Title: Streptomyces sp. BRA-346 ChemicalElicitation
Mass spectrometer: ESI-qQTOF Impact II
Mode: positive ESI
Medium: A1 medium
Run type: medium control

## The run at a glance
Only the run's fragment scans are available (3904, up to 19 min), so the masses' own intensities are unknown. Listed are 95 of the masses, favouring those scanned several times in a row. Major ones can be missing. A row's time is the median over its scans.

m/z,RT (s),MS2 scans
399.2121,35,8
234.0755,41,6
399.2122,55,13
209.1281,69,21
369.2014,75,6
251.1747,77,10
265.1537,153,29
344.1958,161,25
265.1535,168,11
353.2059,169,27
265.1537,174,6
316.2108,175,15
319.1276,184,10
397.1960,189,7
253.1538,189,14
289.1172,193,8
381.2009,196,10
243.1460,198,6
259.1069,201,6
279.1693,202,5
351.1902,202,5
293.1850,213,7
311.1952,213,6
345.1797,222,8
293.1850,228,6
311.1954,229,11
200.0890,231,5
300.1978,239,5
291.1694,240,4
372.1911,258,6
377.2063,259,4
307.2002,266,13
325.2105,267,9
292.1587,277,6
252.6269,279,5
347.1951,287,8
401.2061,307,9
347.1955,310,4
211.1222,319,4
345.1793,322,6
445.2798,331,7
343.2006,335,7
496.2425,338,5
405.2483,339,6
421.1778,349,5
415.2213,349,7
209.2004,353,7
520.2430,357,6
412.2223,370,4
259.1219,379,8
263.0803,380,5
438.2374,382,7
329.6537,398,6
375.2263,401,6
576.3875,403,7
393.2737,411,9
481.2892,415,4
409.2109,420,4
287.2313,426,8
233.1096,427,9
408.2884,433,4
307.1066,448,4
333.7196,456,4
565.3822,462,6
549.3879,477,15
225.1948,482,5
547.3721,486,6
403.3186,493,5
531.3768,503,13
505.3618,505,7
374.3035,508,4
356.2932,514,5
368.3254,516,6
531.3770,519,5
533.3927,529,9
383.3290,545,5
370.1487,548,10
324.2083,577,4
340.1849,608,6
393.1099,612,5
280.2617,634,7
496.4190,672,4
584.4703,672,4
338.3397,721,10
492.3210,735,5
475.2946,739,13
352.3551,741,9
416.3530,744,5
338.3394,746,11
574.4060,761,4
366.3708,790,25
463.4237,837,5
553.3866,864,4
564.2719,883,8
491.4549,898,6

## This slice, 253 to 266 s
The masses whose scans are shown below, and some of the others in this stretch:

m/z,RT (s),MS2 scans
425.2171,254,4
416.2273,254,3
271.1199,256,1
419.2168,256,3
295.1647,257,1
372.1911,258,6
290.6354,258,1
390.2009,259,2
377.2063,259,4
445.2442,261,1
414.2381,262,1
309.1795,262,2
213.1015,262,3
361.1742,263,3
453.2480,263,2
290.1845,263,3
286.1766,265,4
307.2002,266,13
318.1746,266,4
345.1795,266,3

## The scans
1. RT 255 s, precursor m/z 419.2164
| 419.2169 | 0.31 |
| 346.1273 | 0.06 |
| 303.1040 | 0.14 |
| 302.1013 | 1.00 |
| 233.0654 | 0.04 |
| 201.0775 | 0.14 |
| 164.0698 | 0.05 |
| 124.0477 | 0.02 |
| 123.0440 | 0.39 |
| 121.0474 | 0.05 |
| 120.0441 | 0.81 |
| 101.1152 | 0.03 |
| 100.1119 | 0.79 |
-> Small ions: 100.1119 C6H14N+. Candidate ion formulas, none certain: C22H31N2O6+, score 0.20.

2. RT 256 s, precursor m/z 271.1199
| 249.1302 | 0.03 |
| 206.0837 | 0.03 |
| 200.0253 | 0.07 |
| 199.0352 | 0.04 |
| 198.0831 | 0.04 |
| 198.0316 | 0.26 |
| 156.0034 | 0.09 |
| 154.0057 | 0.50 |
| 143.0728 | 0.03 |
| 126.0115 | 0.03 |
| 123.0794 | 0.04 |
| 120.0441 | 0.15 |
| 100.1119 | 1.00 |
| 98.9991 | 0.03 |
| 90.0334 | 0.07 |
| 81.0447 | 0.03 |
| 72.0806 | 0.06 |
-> Chloroprocaine, CCN(CC)CCOC(=O)c1ccc(N)cc1Cl; C13H19ClN2O2, [M+H]+. No standard was run. Class: Benzene and substituted derivatives.
Structure candidates for C13H19ClN2O2 [M+H]+, most likely first: 0.91 Chloroprocaine, CCN(CC)CCOC(=O)c1ccc(N)cc1Cl; 0.09 none of these
Fragment ions: 72.0806: C4H10N+ from *N(CC)CC; 90.0334: C6H4N+ (loss of C7H16ClNO2); 100.1119: C6H14N+ from *CCN(CC)CC; 154.0057: C7H5ClNO+ from *C(=O)c1ccc(N)cc1Cl; 198.0316: C9H9ClNO2+ from *CCOC(=O)c1ccc(N)cc1Cl

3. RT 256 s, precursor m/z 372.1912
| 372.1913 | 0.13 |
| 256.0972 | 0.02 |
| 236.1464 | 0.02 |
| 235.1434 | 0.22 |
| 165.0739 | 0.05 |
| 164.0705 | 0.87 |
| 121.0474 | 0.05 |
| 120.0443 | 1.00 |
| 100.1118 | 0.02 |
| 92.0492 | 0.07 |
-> [M+H]+ of C20H25N3O4, probably CCN(CCOC(=O)c1ccc(N)cc1)CCOC(=O)c1ccc(N)cc1. Class: Benzene and substituted derivatives.
Structure candidates for C20H25N3O4 [M+H]+, most likely first: 0.72 CCN(CCOC(=O)c1ccc(N)cc1)CCOC(=O)c1ccc(N)cc1; 0.28 none of these
Fragment ions: 92.0492: C6H6N+ from *c1ccc(N)cc1; 164.0705: C9H10NO2+ from *CCOC(=O)c1ccc(N)cc1; 235.1434: C13H19N2O2+ from *CCN(CC)CCOC(=O)c1ccc(N)cc1; 372.1913: precursor

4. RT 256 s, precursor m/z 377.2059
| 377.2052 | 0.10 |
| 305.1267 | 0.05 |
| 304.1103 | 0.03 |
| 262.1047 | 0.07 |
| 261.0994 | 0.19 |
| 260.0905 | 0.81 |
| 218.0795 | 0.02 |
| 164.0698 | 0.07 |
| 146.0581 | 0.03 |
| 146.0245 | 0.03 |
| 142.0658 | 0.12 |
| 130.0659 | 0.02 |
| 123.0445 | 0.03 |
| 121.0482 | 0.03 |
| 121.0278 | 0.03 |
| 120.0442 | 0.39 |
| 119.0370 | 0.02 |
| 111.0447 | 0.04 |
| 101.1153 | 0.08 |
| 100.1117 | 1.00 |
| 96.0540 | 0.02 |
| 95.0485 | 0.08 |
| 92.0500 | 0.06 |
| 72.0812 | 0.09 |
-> Small ions: 100.1117 C6H14N+, 92.0500 C6H6N+, 72.0812 C4H10N+.

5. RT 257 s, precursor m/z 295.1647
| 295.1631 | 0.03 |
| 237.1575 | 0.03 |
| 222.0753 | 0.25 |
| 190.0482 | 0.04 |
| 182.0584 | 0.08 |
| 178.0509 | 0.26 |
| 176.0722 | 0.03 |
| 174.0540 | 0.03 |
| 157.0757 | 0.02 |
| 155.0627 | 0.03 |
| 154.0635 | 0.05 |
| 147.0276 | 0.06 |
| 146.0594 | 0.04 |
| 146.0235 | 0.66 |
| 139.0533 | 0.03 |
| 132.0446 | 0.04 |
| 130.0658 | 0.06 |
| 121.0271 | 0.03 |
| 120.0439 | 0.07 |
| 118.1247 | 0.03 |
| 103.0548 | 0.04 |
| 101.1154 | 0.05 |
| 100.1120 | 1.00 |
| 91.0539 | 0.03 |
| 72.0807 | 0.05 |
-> Ion formula probably C15H23N2O4+.
Structure candidates for C15H22N2O4 [M+H]+, most likely first: 0.09 2-(diethylamino)ethyl 4-(methoxycarbonylamino)benzoate, CCN(CC)CCOC(=O)c1ccc(NC(=O)OC)cc1; 0.09 CCN(CC)CCOC(=O)c1ccc(O)c(NC(C)=O)c1 (in silico); 0.82 none of these
Fragment ions: 72.0807: C4H10N+; 100.1120: C6H14N+ (loss of C9H9NO4); 154.0635: C11H8N+; 182.0584: C12H8NO+; 222.0753: C11H12NO4+ (loss of C4H11N); 295.1631: precursor

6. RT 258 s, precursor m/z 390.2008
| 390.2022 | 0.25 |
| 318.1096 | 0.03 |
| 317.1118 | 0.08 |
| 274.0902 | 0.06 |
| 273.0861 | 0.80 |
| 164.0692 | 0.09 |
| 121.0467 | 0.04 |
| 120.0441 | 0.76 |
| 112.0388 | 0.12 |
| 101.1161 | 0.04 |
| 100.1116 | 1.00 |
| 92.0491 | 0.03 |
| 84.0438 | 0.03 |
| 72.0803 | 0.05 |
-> Ion formula probably C20H28N3O5+. Another ion of the same compound would help confirm this.
Fragment ions: 72.0803: C4H10N+; 100.1116: C6H14N+; 112.0388: C5H6NO2+; 164.0692: C9H10NO2+; 273.0861: C14H13N2O4+ (loss of C6H15NO); 317.1118: C16H17N2O5+ (loss of C4H11N); 390.2022: precursor

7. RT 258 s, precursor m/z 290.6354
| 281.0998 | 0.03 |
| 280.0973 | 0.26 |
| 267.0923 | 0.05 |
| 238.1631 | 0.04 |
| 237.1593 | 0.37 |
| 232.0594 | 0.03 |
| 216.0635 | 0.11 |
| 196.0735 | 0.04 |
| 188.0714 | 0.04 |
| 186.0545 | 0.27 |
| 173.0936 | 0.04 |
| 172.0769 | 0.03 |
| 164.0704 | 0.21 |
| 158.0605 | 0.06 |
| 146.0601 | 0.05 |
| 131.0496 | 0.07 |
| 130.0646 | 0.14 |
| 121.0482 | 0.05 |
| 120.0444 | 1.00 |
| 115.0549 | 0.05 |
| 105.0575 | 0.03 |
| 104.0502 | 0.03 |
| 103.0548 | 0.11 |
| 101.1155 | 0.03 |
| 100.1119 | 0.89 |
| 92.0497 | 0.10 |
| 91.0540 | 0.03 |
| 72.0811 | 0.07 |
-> Small ions: 72.0811 C4H10N+.

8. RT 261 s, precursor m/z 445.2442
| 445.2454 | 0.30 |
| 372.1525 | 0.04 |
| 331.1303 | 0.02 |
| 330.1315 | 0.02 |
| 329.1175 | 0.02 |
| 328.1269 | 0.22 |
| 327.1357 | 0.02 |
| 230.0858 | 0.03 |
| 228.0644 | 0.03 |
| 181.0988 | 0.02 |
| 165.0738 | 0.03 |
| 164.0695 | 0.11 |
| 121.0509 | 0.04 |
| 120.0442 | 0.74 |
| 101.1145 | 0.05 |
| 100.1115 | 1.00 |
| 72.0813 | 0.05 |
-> Small ions: 100.1115 C6H14N+, 72.0813 C4H10N+.

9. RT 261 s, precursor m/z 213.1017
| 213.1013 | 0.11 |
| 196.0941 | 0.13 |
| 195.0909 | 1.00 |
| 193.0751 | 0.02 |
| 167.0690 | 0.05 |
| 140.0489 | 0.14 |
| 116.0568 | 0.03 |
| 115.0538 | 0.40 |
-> Likely formula C13H12N2O ([M+H]+, ion C13H13N2O+).
Structure candidates for C13H12N2O [M+H]+, most likely first: 0.14 Cordysinin C, CC(O)c1nccc2c1[nH]c1ccccc12; 0.04 2-(1H-perimidin-2-yl)ethanol, OCCC1=Nc2cccc3cccc(c23)N1; 0.04 2-(9H-beta-Carbolin-1-yl)ethanol, OCCc1nccc2c1[nH]c1ccccc12; 0.78 none of these
Fragment ions: 115.0538: C9H7+ (loss of C4H6N2O); 140.0489: C10H6N+ (loss of C3H7NO); 195.0909: C13H11N2+ (loss of H2O); 213.1013: precursor

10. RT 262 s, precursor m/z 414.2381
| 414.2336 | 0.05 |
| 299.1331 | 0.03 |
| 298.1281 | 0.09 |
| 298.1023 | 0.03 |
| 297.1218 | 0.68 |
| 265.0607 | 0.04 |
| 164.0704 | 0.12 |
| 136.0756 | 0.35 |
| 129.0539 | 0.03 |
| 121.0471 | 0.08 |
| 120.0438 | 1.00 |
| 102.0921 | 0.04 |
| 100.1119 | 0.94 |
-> Small ions: 136.0756 C8H10NO+, 100.1119 C6H14N+. Candidate ion formulas, none certain: C23H32N3O4+, score 0.10.

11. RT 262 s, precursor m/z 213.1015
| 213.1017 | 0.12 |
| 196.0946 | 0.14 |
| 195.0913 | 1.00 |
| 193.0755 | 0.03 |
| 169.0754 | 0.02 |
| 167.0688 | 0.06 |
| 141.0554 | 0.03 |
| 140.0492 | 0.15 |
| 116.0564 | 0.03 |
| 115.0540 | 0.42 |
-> Likely formula C13H12N2O ([M+H]+, ion C13H13N2O+).
Structure candidates for C13H12N2O [M+H]+, most likely first: 0.49 Cordysinin C, CC(O)c1nccc2c1[nH]c1ccccc12; 0.07 2-(9H-beta-Carbolin-1-yl)ethanol, OCCc1nccc2c1[nH]c1ccccc12; 0.06 2-(1H-perimidin-2-yl)ethanol, OCCC1=Nc2cccc3cccc(c23)N1; 0.05 1-(1H-perimidin-2-yl)ethanol, CC(O)C1=Nc2cccc3cccc(c23)N1; 0.33 none of these
Fragment ions: 115.0540: C9H7+ (loss of C4H6N2O); 140.0492: C10H6N+ (loss of C3H7NO); 195.0913: C13H11N2+ (loss of H2O); 213.1017: precursor

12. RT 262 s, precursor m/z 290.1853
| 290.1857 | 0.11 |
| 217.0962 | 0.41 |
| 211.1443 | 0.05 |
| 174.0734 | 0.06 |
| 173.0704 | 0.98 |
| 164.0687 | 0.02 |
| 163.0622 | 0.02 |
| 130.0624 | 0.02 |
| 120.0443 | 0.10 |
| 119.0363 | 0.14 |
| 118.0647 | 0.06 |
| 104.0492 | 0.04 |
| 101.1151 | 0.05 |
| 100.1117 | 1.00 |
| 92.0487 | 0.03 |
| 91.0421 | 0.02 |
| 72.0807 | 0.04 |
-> Likely formula C16H23N3O2 ([M+H]+, ion C16H24N3O2+). Class: Benzene and substituted derivatives.
Structure candidates for C16H23N3O2 [M+H]+, most likely first: 0.21 2-(diethylamino)ethyl 4-(2-cyanoethylamino)benzoate, CCN(CC)CCOC(=O)c1ccc(NCCC#N)cc1; 0.79 none of these
Fragment ions: 100.1117: C6H14N+ (loss of C10H10N2O2); 104.0492: C7H6N+ (loss of C9H18N2O2); 118.0647: C8H8N+ (loss of C8H16N2O2); 173.0704: C10H9N2O+ (loss of C6H15NO); 211.1443: C11H19N2O2+ (loss of C5H5N); 217.0962: C12H13N2O2+ (loss of C4H11N); 290.1857: precursor

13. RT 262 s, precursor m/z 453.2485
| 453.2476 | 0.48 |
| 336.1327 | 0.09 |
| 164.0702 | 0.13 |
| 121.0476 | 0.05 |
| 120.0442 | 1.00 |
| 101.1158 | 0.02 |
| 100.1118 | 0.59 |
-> Small ions: 100.1118 C6H14N+. Candidate ion formulas, none certain: C25H33N4O4+, score 0.09.

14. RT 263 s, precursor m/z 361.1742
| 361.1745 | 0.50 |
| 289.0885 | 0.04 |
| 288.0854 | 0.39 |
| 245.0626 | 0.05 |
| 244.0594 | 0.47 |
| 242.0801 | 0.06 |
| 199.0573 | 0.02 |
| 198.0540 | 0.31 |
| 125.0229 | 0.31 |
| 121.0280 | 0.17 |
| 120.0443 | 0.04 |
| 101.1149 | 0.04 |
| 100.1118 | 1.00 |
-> Candidate ion formulas, none certain: C19H25N2O5+, score 0.56. Top candidate: [M+H]+ of C19H24N2O5. Under C19H25N2O5+: peaks explained: 288.0854 C15H14NO5+, 244.0594 C13H10NO4+, 242.0801 C14H12NO3+, 198.0540 C12H8NO2+, 125.0229 C6H5O3+, 121.0280 C7H5O2+, 100.1118 C6H14N+.

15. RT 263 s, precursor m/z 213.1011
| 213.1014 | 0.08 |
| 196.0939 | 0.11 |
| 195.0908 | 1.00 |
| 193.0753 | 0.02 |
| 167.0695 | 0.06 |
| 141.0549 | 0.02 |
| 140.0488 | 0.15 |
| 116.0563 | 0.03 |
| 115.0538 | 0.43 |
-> Likely formula C13H12N2O ([M+H]+, ion C13H13N2O+).
Structure candidates for C13H12N2O [M+H]+, most likely first: 0.49 Cordysinin C, CC(O)c1nccc2c1[nH]c1ccccc12; 0.07 2-(9H-beta-Carbolin-1-yl)ethanol, OCCc1nccc2c1[nH]c1ccccc12; 0.06 2-(1H-perimidin-2-yl)ethanol, OCCC1=Nc2cccc3cccc(c23)N1; 0.05 1-(1H-perimidin-2-yl)ethanol, CC(O)C1=Nc2cccc3cccc(c23)N1; 0.33 none of these
Fragment ions: 115.0538: C9H7+ (loss of C4H6N2O); 140.0488: C10H6N+ (loss of C3H7NO); 195.0908: C13H11N2+ (loss of H2O); 213.1014: precursor

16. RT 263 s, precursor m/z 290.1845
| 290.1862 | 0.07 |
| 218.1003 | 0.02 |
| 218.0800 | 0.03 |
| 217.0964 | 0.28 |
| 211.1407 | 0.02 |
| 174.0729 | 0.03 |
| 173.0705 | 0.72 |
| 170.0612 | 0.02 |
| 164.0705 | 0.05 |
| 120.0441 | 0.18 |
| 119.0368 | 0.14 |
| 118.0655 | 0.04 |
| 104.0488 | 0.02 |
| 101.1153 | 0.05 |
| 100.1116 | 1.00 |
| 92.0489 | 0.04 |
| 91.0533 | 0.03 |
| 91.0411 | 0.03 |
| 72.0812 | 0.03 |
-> Likely formula C16H23N3O2 ([M+H]+, ion C16H24N3O2+). Class: Benzene and substituted derivatives.
Structure candidates for C16H23N3O2 [M+H]+, most likely first: 0.21 2-(diethylamino)ethyl 4-(2-cyanoethylamino)benzoate, CCN(CC)CCOC(=O)c1ccc(NCCC#N)cc1; 0.79 none of these
Fragment ions: 92.0489: C6H6N+ (loss of C10H18N2O2); 100.1116: C6H14N+ (loss of C10H10N2O2); 164.0705: C9H10NO2+ (loss of C7H14N2); 173.0705: C10H9N2O+ (loss of C6H15NO); 217.0964: C12H13N2O2+ (loss of C4H11N); 290.1862: precursor

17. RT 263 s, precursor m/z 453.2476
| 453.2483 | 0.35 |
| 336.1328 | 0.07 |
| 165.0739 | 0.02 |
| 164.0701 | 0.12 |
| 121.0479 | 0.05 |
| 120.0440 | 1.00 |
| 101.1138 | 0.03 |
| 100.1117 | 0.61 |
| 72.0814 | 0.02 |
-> Composition C25H33N4O4+; not identified further. Another ion of the same compound would help confirm this.
Fragment ions: 100.1117: C6H14N+; 164.0701: C9H10NO2+; 336.1328: C19H18N3O3+ (loss of C6H15NO); 453.2483: precursor

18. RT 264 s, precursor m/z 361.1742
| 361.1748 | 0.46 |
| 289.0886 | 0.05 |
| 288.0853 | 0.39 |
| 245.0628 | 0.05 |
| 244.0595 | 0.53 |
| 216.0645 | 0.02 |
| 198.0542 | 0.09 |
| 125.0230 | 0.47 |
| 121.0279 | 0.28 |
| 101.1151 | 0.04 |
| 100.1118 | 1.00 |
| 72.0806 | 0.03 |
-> Candidate ion formulas, none certain: C19H25N2O5+, score 0.53. Top candidate: [M+H]+ of C19H24N2O5. Under C19H25N2O5+: fragment formulas: 288.0853 C15H14NO5+, 244.0595 C13H10NO4+, 198.0542 C12H8NO2+, 125.0230 C6H5O3+, 121.0279 C7H5O2+, 100.1118 C6H14N+.

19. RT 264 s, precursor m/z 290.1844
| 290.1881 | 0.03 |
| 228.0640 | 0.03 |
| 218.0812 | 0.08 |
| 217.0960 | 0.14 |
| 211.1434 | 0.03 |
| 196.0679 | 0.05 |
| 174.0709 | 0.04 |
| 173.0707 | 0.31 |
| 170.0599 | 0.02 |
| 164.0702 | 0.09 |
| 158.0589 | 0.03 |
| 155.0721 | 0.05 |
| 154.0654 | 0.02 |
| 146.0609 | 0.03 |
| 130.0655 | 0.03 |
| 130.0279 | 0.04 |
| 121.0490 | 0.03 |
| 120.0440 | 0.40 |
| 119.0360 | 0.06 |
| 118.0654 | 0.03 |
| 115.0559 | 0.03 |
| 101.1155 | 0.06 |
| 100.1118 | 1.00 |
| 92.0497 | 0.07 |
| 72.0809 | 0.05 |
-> Likely formula C16H23N3O2 ([M+H]+, ion C16H24N3O2+). Class: Benzene and substituted derivatives.
Structure candidates for C16H23N3O2 [M+H]+, most likely first: 0.21 2-(diethylamino)ethyl 4-(2-cyanoethylamino)benzoate, CCN(CC)CCOC(=O)c1ccc(NCCC#N)cc1; 0.79 none of these
Fragment ions: 72.0809: C4H10N+; 92.0497: C6H6N+ (loss of C10H18N2O2); 100.1118: C6H14N+ (loss of C10H10N2O2); 164.0702: C9H10NO2+ (loss of C7H14N2); 173.0707: C10H9N2O+ (loss of C6H15NO); 217.0960: C12H13N2O2+ (loss of C4H11N)

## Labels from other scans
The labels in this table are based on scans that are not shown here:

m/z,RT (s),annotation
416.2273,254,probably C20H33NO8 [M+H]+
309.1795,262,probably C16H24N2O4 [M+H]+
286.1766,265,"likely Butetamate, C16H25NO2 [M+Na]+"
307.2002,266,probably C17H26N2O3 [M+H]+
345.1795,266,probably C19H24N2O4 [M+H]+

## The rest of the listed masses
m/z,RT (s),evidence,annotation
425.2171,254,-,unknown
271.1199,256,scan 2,"Chloroprocaine, C13H19ClN2O2 [M+H]+"
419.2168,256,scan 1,unknown
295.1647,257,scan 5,tentatively C15H23N2O4+
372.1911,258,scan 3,"likely CCN(CCOC(=O)c1ccc(N)cc1)CCOC(=O)c1ccc(N)cc1, C20H25N3O4 [M+H]+"
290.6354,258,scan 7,unknown
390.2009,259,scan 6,tentatively C20H28N3O5+
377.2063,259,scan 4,unknown
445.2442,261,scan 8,unknown
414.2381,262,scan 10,unknown
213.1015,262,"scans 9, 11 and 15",probably C13H12N2O [M+H]+
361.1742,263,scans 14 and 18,unknown
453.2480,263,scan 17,probably C25H33N4O4+
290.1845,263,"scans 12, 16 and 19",probably C16H23N3O2 [M+H]+
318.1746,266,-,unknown